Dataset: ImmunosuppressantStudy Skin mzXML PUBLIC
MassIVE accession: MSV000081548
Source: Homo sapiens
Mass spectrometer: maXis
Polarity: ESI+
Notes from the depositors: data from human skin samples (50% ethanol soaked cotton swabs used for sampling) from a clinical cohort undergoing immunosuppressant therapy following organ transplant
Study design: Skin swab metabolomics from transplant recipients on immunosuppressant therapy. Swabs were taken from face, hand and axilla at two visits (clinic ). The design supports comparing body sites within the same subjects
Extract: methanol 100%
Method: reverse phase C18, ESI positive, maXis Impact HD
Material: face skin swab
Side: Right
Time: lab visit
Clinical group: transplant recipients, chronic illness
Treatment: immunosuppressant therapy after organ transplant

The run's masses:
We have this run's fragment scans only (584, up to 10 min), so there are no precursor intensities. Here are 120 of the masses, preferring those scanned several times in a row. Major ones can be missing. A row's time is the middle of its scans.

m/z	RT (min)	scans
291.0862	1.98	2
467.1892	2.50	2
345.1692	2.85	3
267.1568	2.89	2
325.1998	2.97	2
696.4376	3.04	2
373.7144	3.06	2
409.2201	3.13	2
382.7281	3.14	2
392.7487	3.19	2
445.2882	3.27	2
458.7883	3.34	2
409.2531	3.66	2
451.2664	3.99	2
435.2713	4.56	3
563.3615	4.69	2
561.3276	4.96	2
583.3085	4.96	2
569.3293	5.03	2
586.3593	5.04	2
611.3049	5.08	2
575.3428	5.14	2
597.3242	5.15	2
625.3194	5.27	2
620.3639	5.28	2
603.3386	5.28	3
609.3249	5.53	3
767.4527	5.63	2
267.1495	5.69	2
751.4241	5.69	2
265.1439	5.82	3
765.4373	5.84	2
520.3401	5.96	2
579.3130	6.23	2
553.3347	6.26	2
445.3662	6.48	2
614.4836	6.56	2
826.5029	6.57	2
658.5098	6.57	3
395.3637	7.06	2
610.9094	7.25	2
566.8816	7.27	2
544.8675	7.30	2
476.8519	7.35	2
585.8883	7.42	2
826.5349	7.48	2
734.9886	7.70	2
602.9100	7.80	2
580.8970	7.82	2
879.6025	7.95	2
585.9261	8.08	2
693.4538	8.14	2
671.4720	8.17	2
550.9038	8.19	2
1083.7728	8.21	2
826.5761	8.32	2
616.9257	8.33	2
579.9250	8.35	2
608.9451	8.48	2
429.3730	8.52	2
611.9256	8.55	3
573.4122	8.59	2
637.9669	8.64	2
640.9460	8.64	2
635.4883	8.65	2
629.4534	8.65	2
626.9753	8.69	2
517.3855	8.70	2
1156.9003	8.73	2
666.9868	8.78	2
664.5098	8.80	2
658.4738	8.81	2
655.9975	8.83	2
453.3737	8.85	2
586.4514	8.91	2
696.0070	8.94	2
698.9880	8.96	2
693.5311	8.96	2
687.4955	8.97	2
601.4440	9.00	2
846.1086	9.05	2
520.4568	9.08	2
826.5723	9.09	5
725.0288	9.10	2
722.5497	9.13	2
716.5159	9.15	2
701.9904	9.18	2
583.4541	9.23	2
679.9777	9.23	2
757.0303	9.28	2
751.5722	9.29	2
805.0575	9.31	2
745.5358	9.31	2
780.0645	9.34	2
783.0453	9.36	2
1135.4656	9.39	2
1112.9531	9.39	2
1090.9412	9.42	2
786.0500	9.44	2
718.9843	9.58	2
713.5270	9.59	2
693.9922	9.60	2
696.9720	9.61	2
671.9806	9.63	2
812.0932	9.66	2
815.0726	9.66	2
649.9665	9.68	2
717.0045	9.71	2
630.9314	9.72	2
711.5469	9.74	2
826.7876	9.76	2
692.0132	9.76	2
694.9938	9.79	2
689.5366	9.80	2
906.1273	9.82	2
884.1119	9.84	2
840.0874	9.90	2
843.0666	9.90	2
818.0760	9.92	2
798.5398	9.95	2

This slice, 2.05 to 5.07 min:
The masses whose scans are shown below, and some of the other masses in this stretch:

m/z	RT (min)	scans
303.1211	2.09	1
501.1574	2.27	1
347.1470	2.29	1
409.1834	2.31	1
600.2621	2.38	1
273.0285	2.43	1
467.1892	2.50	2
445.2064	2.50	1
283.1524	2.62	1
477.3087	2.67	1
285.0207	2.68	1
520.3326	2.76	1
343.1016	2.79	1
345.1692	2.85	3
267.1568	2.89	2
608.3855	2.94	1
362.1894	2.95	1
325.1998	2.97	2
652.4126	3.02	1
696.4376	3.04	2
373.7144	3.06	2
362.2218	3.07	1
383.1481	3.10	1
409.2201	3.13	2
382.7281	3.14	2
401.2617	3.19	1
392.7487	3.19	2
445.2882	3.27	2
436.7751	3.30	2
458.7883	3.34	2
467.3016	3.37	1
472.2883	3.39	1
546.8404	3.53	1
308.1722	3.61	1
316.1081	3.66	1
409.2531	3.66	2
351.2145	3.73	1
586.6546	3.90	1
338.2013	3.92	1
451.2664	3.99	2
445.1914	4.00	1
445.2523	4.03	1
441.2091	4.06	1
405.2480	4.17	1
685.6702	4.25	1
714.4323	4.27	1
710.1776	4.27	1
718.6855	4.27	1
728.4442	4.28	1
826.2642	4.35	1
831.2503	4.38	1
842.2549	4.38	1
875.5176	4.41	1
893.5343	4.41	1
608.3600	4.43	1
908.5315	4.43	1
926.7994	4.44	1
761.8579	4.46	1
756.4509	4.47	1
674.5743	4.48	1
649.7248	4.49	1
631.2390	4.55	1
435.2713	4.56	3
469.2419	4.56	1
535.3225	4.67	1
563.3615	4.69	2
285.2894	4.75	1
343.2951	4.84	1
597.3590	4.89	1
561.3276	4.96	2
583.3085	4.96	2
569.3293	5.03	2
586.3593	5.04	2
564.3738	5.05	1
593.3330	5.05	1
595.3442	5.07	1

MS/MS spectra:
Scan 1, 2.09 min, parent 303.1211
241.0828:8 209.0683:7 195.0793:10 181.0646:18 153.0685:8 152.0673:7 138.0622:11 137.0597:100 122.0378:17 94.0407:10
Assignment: Ion C17H19O5+, likely [M+H]+ of C17H18O5; structure open. This scan alone may not settle the call.
Structure candidates for C17H18O5 [M+H]+, most likely first:
  COc1ccc(CCC(=O)c2c(O)cc(C)cc2O)cc1O: 4%
  Griffithane D, COC1=CC(=O)C(CCCc2ccc(O)c(OC)c2)=CC1=O: 3%
  1,3-bis(4-hydroxy-3-methoxyphenyl)propan-2-one, COc1cc(CC(=O)Cc2ccc(O)c(OC)c2)ccc1O: 3%
  not listed: 90%
Peak assignments:
  195.0793 C14H11O+
  181.0646 C13H9O+
  137.0597 C8H9O2+

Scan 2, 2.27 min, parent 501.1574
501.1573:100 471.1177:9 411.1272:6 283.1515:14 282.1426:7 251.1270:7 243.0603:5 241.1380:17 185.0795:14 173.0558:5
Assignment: Best ion formula, uncertain: C20H30NaO13+. This scan alone may not settle the call.

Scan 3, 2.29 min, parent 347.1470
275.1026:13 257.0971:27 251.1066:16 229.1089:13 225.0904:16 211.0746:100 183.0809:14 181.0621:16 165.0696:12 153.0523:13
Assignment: Ion C19H23O6+, likely [M+H]+ of C19H22O6; structure open. This scan alone may not settle the call.
Structure candidates for C19H22O6 [M+H]+, most likely first:
  Oc1ccc2cc1-c1cc(ccc1O)CC(O)C(O)CC(O)C(O)C2: 12%
  COC(=O)C1C(=O)CC(C)(O)C(C(=O)OC)C1C=Cc1ccccc1: 3%
  not listed: 85%
Peak assignments:
  257.0971 C19H13O+
  251.1066 C17H15O2+
  225.0904 C15H13O2+
  211.0746 C14H11O2+
  183.0809 C13H11O+
  165.0696 C13H9+

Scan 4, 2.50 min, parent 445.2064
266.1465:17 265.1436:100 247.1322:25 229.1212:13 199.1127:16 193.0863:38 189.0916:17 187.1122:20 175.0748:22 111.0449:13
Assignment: [M+H]+ of C21H32O10; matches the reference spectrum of C1C(OC2OC(CO)C(O)C(O)C2O)CC2(C)OCC1(C)C2(O)C=CC(C)=CC(=O)O. A positional isomer or stereoisomer could give the same spectrum. Belongs to Lipids and lipid-like molecules > Prenol lipids.
Peak assignments:
  265.1436 C15H21O4+
  247.1322 C15H19O3+
  229.1212 C15H17O2+
  199.1127 C14H15O+
  193.0863 C11H13O3+
  189.0916 C12H13O2+
  187.1122 C13H15O+
  175.0748 C11H11O2+
  111.0449 C6H7O2+

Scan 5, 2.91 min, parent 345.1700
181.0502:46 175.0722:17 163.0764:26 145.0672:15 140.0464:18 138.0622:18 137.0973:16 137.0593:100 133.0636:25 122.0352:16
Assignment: Ion C20H25O5+, likely [M+H]+ of C20H24O5; structure open.
Structure candidates, most likely first:
  3,4-Divanillyltetrahydrofuran, COc1cc(CC2COCC2Cc2ccc(O)c(OC)c2)ccc1O as [M+H]+: 7%
  Secoisolariciresinol, COc1cc(CC(CO)C(CO)Cc2ccc(O)c(OC)c2)ccc1O as [M+H-H2O]+: 7%
  not listed: 86%
Peak assignments:
  181.0502 C9H9O4+
  163.0764 C10H11O2+
  140.0464 C7H8O3+•
  137.0593 C8H9O2+
  122.0352 C7H6O2+•

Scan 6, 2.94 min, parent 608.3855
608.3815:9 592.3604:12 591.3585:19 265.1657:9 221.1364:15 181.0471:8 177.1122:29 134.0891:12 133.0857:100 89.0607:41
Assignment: Tentative: HO-PEG13-OH (C26H54O14, [M+NH4]+), OCCOCCOCCOCCOCCOCCOCCOCCOCCOCCOCCOCCOCCO, or a close isomer.
Peak assignments:
  608.3815 precursor
  265.1657 C12H25O6+
  89.0607 C4H9O2+

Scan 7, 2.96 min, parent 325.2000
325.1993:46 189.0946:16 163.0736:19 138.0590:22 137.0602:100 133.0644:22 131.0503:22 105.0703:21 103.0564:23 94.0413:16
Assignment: Best ion formula, uncertain: C18H29O5+. This scan alone may not settle the call.

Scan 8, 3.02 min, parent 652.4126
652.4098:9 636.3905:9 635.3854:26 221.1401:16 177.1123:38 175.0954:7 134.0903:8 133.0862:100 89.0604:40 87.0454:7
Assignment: Tentative: HO-PEG14-OH (C28H58O15, [M+NH4]+), OCCOCCOCCOCCOCCOCCOCCOCCOCCOCCOCCOCCOCCOCCO, or a close isomer.
Peak assignments:
  652.4098 precursor
  635.3854 C28H59O15+ (loss of NH3)
  221.1401 C13H19NO2+•
  89.0604 C4H9O2+

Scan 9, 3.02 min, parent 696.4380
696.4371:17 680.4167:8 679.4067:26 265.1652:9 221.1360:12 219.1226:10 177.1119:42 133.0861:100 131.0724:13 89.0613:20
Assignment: Likely HO-PEG15-OH, OCCOCCOCCOCCOCCOCCOCCOCCOCCOCCOCCOCCOCCOCCOCCO (C30H62O16, [M+NH4]+). Likely class: Organooxygen compounds.
Structure candidates for C30H62O16 [M+NH4]+, most likely first:
  HO-PEG15-OH, OCCOCCOCCOCCOCCOCCOCCOCCOCCOCCOCCOCCOCCOCCOCCO: 72%
  not listed: 28%
Peak assignments:
  696.4371 precursor
  265.1652 C12H25O6+ (piece *CCOCCOCCOCCOCCOCCO)
  219.1226 C10H19O5+

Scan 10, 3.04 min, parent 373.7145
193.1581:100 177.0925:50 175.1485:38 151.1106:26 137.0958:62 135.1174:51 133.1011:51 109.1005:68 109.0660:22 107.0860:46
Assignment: Low-mass fragments fit 135.1174 C10H15+, 109.1005 C8H13+, 107.0860 C8H11+. No confident formula. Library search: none.

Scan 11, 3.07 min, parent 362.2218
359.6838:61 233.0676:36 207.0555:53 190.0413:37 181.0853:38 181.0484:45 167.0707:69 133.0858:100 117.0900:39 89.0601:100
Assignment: Low-mass fragments fit 89.0601 C4H9O2+. Commonly read as 89.0601 (polyethylene glycol unit), though other structures fit. No confident formula. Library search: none.

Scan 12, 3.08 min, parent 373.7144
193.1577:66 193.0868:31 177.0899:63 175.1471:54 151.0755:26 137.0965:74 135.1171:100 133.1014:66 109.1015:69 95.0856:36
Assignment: Low-mass fragments fit 137.0965 C9H13O+, 135.1171 C10H15+, 109.1015 C8H13+, 95.0856 C7H11+. No confident formula. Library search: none.

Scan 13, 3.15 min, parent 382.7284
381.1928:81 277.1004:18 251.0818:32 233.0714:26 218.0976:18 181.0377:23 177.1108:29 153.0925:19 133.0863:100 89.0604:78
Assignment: Low-mass fragments fit 89.0604 C4H9O2+. Commonly read as 89.0604 (polyethylene glycol unit), though other structures fit. No confident formula. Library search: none.

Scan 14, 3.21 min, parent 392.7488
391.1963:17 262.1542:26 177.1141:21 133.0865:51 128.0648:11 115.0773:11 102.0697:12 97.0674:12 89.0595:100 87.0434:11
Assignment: Low-mass fragments fit 89.0595 C4H9O2+, 87.0434 C4H7O2+. Commonly read as 89.0595 (polyethylene glycol unit), though other structures fit. No confident formula. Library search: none.

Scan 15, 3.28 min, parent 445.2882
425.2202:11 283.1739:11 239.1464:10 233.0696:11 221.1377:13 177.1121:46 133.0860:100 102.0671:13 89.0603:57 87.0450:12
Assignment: Low-mass fragments fit 89.0603 C4H9O2+, 87.0450 C4H7O2+. Commonly read as 89.0603 (polyethylene glycol unit), though other structures fit. No confident formula. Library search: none.

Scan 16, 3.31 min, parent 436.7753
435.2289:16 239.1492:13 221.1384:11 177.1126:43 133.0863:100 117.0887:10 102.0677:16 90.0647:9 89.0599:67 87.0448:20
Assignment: Low-mass fragments fit 89.0599 C4H9O2+, 87.0448 C4H7O2+. Commonly read as 89.0599 (polyethylene glycol unit), though other structures fit. No confident formula. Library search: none.

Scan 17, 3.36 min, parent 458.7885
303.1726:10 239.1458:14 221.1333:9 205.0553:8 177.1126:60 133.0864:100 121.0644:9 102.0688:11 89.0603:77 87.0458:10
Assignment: Low-mass fragments fit 89.0603 C4H9O2+. Commonly read as 89.0603 (polyethylene glycol unit), though other structures fit. No confident formula. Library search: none.

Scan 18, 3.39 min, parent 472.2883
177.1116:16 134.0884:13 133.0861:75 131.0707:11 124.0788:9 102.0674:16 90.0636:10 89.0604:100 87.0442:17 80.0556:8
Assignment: Low-mass fragments fit 131.0707 C6H11O3+, 89.0604 C4H9O2+, 87.0442 C4H7O2+. Commonly read as 89.0604 (polyethylene glycol unit), though other structures fit. No confident formula. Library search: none.

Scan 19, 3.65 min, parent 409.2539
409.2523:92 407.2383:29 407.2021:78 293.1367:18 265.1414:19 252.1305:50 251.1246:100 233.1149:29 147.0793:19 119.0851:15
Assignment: Low-mass fragments fit 119.0851 C9H11+. No confident formula. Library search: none.

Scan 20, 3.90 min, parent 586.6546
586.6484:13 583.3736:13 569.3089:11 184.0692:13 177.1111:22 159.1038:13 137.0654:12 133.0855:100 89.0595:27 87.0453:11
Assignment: Low-mass fragments fit 89.0595 C4H9O2+. Commonly read as 89.0595 (polyethylene glycol unit), though other structures fit. No confident formula. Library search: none.

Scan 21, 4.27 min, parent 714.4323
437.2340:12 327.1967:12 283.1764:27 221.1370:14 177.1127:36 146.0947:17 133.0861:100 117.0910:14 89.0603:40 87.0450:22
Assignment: Low-mass fragments fit 89.0603 C4H9O2+, 87.0450 C4H7O2+. Commonly read as 89.0603 (polyethylene glycol unit), though other structures fit. No confident formula. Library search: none.

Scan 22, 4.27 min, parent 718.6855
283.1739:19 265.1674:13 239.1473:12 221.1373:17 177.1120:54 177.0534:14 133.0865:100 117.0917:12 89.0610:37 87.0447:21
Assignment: Low-mass fragments fit 117.0917 C6H13O2+, 87.0447 C4H7O2+. No confident formula. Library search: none.

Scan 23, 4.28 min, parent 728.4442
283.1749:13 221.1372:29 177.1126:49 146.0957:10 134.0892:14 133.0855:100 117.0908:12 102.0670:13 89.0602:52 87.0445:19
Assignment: Low-mass fragments fit 146.0957 C10H12N+, 89.0602 C4H9O2+, 87.0445 C4H7O2+. Commonly read as 89.0602 (polyethylene glycol unit), though other structures fit. No confident formula. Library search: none.

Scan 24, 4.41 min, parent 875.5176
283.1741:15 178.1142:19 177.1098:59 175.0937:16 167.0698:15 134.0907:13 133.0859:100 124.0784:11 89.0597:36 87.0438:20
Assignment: Low-mass fragments fit 89.0597 C4H9O2+, 87.0438 C4H7O2+. Commonly read as 89.0597 (polyethylene glycol unit), though other structures fit. No confident formula. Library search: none.

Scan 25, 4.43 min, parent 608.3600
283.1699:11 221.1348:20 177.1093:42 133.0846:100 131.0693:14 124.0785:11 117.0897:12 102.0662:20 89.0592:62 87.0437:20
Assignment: Low-mass fragments fit 89.0592 C4H9O2+, 87.0437 C4H7O2+. Commonly read as 89.0592 (polyethylene glycol unit), though other structures fit. No confident formula. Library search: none.

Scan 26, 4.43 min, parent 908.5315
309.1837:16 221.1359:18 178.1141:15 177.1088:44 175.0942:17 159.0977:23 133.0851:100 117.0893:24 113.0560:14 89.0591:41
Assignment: Low-mass fragments fit 89.0591 C4H9O2+. Commonly read as 89.0591 (polyethylene glycol unit), though other structures fit. No confident formula. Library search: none.

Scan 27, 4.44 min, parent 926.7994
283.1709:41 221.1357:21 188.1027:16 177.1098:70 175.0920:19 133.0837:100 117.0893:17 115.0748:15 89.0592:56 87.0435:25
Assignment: Low-mass fragments fit 89.0592 C4H9O2+, 87.0435 C4H7O2+. Commonly read as 89.0592 (polyethylene glycol unit), though other structures fit. No confident formula. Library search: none.

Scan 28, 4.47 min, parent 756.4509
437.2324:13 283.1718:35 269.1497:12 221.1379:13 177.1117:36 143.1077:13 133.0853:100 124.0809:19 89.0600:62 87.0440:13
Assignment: Low-mass fragments fit 143.1077 C8H15O2+, 89.0600 C4H9O2+, 87.0440 C4H7O2+. Commonly read as 89.0600 (polyethylene glycol unit), though other structures fit. No confident formula. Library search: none.

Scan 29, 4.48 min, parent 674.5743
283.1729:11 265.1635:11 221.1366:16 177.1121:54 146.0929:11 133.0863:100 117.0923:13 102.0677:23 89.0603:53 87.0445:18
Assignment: Low-mass fragments fit 89.0603 C4H9O2+, 87.0445 C4H7O2+. Commonly read as 89.0603 (polyethylene glycol unit), though other structures fit. No confident formula. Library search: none.

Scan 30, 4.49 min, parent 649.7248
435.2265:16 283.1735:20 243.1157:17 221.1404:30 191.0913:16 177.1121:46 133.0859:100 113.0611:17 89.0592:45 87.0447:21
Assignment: Low-mass fragments fit 89.0592 C4H9O2+, 87.0447 C4H7O2+. Commonly read as 89.0592 (polyethylene glycol unit), though other structures fit. No confident formula. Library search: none.

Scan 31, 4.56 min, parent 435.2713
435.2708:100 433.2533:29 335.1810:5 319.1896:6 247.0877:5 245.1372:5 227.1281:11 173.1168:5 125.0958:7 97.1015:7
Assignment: Low-mass fragments fit 97.1015 C7H13+. No confident formula. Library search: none.

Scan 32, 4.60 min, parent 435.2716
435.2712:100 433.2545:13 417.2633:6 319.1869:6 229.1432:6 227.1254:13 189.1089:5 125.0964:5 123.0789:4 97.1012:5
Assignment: Losses from the precursor: H2O to 417.2633. Low-mass fragments fit 97.1012 C7H13+. No confident formula. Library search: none.

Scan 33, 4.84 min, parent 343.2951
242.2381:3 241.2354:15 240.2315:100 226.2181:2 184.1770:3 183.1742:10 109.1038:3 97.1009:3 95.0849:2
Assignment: Composition C19H39N2O3+; not identified further. Likely class: Carboxylic acids and derivatives.
Peak assignments:
  240.2315 C15H30NO+
  183.1742 C12H23O+

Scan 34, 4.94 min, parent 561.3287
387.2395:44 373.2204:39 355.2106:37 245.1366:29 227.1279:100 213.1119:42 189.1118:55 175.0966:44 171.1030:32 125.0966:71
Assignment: Best ion formula, uncertain: C28H49O11+.
Peak assignments:
  387.2395 C20H35O7+
  373.2204 C19H33O7+
  355.2106 C19H31O6+
  227.1279 C12H19O4+
  213.1119 C11H17O4+
  189.1118 C9H17O4+
  175.0966 C8H15O4+
  125.0966 C8H13O+

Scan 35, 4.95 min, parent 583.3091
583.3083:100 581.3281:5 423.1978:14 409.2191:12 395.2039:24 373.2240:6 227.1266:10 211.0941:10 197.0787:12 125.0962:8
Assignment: Best ion formula, uncertain: C28H48NaO11+.
Peak assignments:
  583.3083 precursor
  423.1978 C20H32NaO8+
  409.2191 C20H34NaO7+
  395.2039 C19H32NaO7+
  373.2240 C19H33O7+
  211.0941 C9H16NaO4+
  197.0787 C8H14NaO4+
  125.0962 C8H13O+

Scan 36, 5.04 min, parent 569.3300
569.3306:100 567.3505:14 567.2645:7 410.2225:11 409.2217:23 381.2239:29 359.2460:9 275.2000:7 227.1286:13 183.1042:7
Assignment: Ion C28H50NaO10+, likely [M+Na]+ of C28H50O10; structure open. This ion alone may not settle the call.
Peak assignments:
  569.3306 precursor
  409.2217 C20H34NaO7+
  381.2239 C19H34NaO6+
  227.1286 C12H19O4+

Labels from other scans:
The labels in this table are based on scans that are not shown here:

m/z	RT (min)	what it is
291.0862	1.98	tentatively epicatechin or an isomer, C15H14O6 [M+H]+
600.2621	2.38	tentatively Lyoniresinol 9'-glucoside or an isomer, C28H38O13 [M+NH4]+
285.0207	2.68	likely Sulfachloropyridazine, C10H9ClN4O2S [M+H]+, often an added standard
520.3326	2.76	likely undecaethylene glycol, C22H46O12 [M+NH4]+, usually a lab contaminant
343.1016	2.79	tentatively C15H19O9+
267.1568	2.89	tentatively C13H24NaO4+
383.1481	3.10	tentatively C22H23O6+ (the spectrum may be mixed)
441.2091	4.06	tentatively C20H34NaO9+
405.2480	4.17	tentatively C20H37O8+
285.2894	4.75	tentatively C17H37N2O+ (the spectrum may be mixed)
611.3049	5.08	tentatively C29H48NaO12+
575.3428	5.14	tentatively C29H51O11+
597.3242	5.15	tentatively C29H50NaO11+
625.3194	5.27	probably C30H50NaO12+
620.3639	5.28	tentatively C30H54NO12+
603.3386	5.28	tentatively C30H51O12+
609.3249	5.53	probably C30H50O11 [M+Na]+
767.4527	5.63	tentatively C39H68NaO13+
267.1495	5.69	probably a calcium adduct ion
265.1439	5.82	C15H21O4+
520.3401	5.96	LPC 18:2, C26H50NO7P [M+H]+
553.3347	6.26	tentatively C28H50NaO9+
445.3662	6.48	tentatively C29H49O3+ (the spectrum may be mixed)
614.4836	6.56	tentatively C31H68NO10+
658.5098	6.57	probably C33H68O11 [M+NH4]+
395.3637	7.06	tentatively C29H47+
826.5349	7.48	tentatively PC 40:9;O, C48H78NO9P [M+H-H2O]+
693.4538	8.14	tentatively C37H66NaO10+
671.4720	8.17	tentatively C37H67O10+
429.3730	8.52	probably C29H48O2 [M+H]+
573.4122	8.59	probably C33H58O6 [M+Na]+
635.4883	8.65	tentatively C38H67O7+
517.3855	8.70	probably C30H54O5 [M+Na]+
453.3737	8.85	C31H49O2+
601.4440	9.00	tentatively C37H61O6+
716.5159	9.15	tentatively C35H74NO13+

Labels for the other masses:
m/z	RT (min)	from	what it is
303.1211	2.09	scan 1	probably C17H18O5 [M+H]+
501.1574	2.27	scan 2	tentatively C20H30NaO13+
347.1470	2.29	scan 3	probably C19H22O6 [M+H]+
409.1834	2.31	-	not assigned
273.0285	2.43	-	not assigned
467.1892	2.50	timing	probably [M+Na]+ of the molecule that gives 445.2064 (C21H32O10)
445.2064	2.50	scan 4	putatively CC(C=CC1(O)C2(C)COC1(C)CC(OC1OC(CO)C(O)C(O)C1O)C2)=CC(=O)O or an isomer, C21H32O10 [M+H]+
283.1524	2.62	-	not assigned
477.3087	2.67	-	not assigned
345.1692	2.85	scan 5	probably C20H24O5 [M+H]+
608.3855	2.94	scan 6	tentatively HO-PEG13-OH or an isomer, C26H54O14 [M+NH4]+, usually a lab contaminant
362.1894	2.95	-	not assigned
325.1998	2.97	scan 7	tentatively C18H29O5+
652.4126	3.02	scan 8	tentatively HO-PEG14-OH or an isomer, C28H58O15 [M+NH4]+, usually a lab contaminant
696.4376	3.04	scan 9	likely HO-PEG15-OH, C30H62O16 [M+NH4]+, usually a lab contaminant
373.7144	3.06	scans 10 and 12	not assigned
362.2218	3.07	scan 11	not assigned
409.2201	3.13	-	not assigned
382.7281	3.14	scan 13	not assigned
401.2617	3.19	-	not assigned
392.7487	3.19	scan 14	not assigned
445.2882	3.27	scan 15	not assigned
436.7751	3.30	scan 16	not assigned
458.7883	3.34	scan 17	not assigned
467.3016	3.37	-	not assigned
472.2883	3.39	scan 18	not assigned
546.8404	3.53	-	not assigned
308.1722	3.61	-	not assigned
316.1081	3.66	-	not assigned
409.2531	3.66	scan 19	not assigned
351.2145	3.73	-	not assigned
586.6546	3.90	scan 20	not assigned
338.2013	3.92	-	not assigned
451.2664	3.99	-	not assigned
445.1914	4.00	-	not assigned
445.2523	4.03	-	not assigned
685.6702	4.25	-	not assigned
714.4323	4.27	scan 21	not assigned
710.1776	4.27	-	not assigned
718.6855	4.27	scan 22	not assigned
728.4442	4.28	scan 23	not assigned
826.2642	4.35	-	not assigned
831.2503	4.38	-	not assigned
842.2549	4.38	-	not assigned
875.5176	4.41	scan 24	not assigned
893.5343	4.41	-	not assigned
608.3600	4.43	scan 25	not assigned
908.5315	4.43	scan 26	not assigned
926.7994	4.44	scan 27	not assigned
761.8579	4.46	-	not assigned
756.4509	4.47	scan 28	not assigned
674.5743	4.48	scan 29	not assigned
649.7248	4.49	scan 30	not assigned
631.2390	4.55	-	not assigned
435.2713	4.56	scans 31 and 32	not assigned
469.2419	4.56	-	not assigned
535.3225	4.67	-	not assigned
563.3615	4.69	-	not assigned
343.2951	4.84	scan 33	C19H39N2O3+
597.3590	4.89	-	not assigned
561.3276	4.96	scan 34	tentatively C28H49O11+
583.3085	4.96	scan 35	tentatively C28H48NaO11+
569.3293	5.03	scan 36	probably C28H50O10 [M+Na]+
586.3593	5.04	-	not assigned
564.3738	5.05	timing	probably [M+NH4]+ of the molecule that gives 569.3293 (C28H50O10)
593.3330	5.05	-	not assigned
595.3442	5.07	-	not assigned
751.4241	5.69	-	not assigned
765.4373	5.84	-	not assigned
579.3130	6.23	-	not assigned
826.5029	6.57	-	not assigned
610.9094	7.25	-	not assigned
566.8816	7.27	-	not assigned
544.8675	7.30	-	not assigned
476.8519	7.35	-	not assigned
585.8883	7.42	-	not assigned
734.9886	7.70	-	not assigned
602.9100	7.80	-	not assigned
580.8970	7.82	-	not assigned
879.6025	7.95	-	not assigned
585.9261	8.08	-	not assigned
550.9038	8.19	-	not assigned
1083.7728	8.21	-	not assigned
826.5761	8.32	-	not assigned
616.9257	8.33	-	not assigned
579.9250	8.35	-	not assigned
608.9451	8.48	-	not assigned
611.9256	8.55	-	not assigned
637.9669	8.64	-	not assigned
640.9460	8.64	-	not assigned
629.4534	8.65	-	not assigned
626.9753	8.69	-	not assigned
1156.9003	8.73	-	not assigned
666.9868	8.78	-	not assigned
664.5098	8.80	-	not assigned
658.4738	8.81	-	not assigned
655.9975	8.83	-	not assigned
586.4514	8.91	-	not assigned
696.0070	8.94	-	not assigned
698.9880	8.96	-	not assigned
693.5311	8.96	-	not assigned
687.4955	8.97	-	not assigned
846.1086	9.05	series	likely a PEG-type polymer or detergent, in a series with steps of C2H4O
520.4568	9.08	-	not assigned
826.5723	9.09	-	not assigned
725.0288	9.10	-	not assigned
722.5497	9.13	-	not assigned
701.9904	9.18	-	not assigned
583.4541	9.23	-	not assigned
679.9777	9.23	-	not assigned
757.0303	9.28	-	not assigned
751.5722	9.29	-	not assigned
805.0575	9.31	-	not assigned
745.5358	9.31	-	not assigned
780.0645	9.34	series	likely a PEG-type polymer or detergent, in a series with steps of C2H4O
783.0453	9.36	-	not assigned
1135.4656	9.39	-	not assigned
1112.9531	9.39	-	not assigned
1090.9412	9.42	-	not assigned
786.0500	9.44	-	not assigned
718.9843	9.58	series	likely a PEG-type polymer or detergent, in a series with steps of C2H4O
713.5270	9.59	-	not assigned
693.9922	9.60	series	likely a PEG-type polymer or detergent, in a series with steps of C2H4O
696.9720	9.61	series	likely a PEG-type polymer or detergent, in a series with steps of C2H4O
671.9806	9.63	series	likely a PEG-type polymer or detergent, in a series with steps of C2H4O
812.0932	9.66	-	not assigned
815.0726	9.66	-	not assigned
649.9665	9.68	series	likely a PEG-type polymer or detergent, in a series with steps of C2H4O
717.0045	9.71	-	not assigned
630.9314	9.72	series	likely a PEG-type polymer or detergent, in a series with steps of C2H4O
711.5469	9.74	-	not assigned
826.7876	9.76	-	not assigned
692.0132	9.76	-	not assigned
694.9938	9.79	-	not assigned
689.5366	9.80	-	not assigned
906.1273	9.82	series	likely a PEG-type polymer or detergent, in a series with steps of C2H4O
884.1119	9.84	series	likely a PEG-type polymer or detergent, in a series with steps of C2H4O
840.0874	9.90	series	likely a PEG-type polymer or detergent, in a series with steps of C2H4O
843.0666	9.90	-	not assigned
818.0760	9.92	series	likely a PEG-type polymer or detergent, in a series with steps of C2H4O
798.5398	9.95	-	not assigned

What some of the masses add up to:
- At 2.50 min, 2 masses probably come from one molecule, putatively CC(C=CC1(O)C2(C)COC1(C)CC(OC1OC(CO)C(O)C(O)C1O)C2)=CC(=O)O or an isomer (C21H32O10): 445.2064 [M+H]+ and 467.1892 [M+Na]+.
- At 5.03 min, 2 masses probably come from one molecule, C28H50O10: 569.3293 [M+Na]+ and 564.3738 [M+NH4]+.